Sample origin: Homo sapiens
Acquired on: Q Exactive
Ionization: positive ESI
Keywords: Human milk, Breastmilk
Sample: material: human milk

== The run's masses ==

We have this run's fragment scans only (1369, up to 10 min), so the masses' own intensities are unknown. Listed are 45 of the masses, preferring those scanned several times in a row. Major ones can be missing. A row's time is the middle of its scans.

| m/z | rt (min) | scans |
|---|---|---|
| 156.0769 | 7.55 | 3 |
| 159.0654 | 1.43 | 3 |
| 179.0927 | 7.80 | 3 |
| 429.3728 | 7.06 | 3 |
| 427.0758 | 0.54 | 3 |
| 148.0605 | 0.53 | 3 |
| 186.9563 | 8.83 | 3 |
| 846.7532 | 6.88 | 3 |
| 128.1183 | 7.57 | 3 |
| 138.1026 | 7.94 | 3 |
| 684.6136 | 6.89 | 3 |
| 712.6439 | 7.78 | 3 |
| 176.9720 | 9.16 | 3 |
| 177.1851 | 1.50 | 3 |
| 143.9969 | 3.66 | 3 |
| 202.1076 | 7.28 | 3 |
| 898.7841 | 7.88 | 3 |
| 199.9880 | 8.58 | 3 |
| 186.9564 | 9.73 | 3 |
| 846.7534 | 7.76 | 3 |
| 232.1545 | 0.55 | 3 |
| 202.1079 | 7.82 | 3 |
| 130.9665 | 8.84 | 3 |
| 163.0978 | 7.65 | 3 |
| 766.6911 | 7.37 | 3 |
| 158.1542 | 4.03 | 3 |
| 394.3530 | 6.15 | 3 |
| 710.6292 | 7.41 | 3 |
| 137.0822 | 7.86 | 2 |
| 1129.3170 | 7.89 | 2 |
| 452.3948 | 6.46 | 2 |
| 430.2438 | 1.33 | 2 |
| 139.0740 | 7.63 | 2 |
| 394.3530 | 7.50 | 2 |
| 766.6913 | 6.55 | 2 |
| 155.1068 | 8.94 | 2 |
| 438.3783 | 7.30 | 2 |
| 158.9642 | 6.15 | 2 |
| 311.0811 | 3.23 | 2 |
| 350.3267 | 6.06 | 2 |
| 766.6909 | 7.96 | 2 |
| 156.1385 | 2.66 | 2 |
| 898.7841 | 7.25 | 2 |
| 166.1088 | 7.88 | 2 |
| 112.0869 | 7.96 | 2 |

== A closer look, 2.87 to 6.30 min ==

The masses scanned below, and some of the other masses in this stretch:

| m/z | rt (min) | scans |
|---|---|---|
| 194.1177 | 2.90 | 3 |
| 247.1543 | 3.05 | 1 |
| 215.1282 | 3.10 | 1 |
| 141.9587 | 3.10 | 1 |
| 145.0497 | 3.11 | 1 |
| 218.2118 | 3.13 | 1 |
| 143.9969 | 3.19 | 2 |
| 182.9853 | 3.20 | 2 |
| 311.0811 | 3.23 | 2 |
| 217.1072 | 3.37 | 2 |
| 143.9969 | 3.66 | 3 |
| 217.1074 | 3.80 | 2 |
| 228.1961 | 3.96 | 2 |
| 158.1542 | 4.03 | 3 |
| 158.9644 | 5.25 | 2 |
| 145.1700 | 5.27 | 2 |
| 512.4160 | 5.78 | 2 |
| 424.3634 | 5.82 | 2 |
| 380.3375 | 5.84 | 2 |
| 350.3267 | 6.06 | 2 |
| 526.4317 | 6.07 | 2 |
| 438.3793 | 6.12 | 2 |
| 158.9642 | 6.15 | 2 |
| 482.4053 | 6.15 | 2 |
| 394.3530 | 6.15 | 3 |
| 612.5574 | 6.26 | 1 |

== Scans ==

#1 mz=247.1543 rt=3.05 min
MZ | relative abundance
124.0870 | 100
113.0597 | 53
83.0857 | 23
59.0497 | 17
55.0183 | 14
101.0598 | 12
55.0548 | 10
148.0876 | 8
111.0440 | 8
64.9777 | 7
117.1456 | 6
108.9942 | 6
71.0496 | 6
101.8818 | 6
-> Likely formula C12H22O5 ([M+H]+, ion C12H23O5+). A better scan would help confirm this. Confidence 0.92.
Assigned peaks: 55.0183: C3H3O+ (loss of C9H20O4) | 55.0548: C4H7+ (loss of C8H16O5) | 59.0497: C3H7O+ (loss of C9H16O4) | 71.0496: C4H7O+ (loss of C8H16O4) | 83.0857: C6H11+ (loss of C6H12O5) | 101.0598: C5H9O2+ (loss of C7H14O3) | 111.0440: C6H7O2+ | 113.0597: C6H9O2+ (loss of C6H14O3)
Candidates for C12H22O5 [M+H]+, with the chance of each: 6-(3-hydroxyhexoxy)-6-oxohexanoic acid, CCCC(O)CCOC(=O)CCCCC(=O)O 0.05 | 6-(4-hydroxyhexoxy)-6-oxohexanoic acid, CCC(O)CCCOC(=O)CCCCC(=O)O 0.05 | 6-(6-hydroxyhexoxy)-6-oxohexanoic acid, O=C(O)CCCCC(=O)OCCCCCCO (in silico) 0.04 | 6-(5-hydroxyhexoxy)-6-oxohexanoic acid, CC(O)CCCCOC(=O)CCCCC(=O)O 0.04 | none of these 0.82

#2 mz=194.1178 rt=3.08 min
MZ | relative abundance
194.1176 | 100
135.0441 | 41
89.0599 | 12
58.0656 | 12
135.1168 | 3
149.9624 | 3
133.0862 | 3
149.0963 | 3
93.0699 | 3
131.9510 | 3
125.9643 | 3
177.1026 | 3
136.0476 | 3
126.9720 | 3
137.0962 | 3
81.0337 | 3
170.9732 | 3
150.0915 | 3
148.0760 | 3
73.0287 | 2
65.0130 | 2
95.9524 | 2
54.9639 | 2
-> Best ion formula, uncertain: C11H16NO2+. Confidence 0.66.
Assigned peaks: 58.0656: C3H8N+ (loss of C8H8O2) | 73.0287: C3H5O2+ (loss of C8H11N) | 81.0337: C5H5O+ (loss of C6H11NO) | 93.0699: C7H9+ (loss of C4H7NO2) | 135.0441: C8H7O2+ (loss of C3H9N) | 135.1168: C10H15+ (loss of CHNO2) | 137.0962: C9H13O+ (loss of C2H3NO) | 148.0760: C9H10NO+ (loss of C2H6O) | 149.0963: C10H13O+ (loss of CH3NO) | 150.0915: C9H12NO+ (loss of C2H4O) | 194.1176: precursor
Candidates for C11H16NO2 [M]+, with the chance of each: (3-carboxyphenyl)methyl-trimethylazanium, C[N+](C)(C)Cc1cccc(C(=O)O)c1 0.42 | (4-carboxyphenyl)methyl-trimethylazanium, C[N+](C)(C)Cc1ccc(C(=O)O)cc1 0.05 | none of these 0.53

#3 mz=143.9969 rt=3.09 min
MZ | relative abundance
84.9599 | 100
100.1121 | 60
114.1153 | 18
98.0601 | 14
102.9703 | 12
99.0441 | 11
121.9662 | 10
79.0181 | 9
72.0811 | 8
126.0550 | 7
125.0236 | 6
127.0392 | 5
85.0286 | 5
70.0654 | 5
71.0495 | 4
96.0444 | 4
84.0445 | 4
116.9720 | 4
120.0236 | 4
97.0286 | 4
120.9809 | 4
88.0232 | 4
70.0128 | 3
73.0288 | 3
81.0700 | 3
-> Reads as inorganic or metal-containing ion. A better scan would help confirm this. Confidence 0.78.

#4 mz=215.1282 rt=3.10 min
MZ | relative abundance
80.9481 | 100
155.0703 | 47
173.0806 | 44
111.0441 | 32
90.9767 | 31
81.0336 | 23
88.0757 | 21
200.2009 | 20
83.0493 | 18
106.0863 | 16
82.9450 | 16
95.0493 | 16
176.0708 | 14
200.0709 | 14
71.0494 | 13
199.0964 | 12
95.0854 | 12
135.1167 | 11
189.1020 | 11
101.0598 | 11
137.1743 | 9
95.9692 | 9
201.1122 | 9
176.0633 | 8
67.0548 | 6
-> Best ion formula, uncertain: C11H19O4+. A better scan would help confirm this. Some main peaks are unassigned, so the spectrum may be mixed.

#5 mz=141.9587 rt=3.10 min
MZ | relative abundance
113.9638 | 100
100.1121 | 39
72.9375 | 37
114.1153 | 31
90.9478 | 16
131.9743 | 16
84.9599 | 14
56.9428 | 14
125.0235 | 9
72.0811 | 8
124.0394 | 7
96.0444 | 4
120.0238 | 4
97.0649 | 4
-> Reads as inorganic or metal-containing ion. Confidence 0.80.

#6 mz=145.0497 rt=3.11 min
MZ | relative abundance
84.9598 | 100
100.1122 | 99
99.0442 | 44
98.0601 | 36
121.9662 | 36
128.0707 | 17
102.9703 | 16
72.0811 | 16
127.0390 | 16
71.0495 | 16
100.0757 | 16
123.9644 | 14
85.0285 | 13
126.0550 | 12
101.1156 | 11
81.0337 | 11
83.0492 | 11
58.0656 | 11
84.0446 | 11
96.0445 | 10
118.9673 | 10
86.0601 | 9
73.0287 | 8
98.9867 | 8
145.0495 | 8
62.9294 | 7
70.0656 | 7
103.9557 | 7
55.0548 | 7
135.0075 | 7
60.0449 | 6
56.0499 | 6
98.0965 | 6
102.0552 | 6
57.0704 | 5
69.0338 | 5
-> Ion formula C6H9O4+; adduct and structure open. Some main peaks are unassigned, so the spectrum may be mixed.

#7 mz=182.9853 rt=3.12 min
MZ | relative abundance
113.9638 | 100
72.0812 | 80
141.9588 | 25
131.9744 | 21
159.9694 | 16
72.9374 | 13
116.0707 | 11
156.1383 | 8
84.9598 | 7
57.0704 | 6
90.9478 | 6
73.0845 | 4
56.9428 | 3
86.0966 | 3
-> Probably not a sample metabolite as such: iron adduct ion, FeC5H7N2O2+. Confidence 0.82.

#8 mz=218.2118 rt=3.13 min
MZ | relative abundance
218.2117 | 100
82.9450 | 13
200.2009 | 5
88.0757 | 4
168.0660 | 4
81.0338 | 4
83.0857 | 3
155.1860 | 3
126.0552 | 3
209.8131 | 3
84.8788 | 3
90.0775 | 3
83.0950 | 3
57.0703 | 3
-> Likely formula C12H27NO2 ([M+H]+, ion C12H28NO2+).

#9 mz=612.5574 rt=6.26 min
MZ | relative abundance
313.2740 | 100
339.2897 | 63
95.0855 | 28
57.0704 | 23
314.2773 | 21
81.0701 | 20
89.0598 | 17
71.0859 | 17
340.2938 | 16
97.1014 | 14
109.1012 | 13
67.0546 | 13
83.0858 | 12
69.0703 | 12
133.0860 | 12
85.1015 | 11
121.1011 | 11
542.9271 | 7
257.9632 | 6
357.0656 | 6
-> Likely formula C37H70O5 ([M+NH4]+, ion C37H74NO5+). Confidence 0.99.
Assigned peaks: 57.0704: C4H9+ | 67.0546: C5H7+ | 69.0703: C5H9+ | 71.0859: C5H11+ | 81.0701: C6H9+ | 83.0858: C6H11+ | 85.1015: C6H13+ | 95.0855: C7H11+ | 97.1014: C7H13+ | 109.1012: C8H13+ | 121.1011: C9H13+ | 313.2740: C19H37O3+ | 339.2897: C21H39O3+

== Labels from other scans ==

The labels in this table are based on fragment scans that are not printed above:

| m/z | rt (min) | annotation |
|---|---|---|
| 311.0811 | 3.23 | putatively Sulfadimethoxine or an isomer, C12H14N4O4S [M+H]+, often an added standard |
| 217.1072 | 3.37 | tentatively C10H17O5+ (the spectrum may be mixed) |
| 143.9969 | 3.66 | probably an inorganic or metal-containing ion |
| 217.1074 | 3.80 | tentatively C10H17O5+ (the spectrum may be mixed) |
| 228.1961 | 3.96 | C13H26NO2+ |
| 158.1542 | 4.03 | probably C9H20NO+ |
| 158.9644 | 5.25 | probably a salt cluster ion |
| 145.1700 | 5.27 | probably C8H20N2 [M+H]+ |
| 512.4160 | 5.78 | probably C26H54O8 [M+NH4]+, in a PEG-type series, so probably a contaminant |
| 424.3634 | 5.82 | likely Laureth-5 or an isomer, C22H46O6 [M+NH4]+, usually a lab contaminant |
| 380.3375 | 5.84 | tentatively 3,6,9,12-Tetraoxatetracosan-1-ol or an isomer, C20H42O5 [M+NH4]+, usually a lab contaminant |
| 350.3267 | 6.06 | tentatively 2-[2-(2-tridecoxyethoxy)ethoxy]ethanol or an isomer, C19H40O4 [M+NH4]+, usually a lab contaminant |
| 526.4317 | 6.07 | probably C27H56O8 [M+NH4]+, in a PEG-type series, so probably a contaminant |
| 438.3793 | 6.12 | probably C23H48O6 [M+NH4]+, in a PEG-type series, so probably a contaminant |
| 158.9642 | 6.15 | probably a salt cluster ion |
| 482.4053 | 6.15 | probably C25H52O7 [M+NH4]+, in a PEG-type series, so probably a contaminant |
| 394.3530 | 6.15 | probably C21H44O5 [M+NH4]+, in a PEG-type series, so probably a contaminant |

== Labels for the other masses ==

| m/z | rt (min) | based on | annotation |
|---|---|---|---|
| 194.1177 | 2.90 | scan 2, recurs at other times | tentatively C11H16NO2+ (perhaps background, or a peak's tail) |
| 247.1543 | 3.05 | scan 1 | probably C12H22O5 [M+H]+ |
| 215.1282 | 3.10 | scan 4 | tentatively C11H19O4+ (the spectrum may be mixed) |
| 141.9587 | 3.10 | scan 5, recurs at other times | probably an inorganic or metal-containing ion (perhaps background, or a peak's tail) |
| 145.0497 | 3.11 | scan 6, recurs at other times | probably C6H9O4+ (the spectrum may be mixed) (perhaps background, or a peak's tail) |
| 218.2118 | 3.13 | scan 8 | probably C12H27NO2 [M+H]+ |
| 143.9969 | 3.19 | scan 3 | probably an inorganic or metal-containing ion |
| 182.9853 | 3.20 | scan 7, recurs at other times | probably an iron adduct ion (perhaps background, or a peak's tail) |
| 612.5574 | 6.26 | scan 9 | probably C37H70O5 [M+NH4]+ |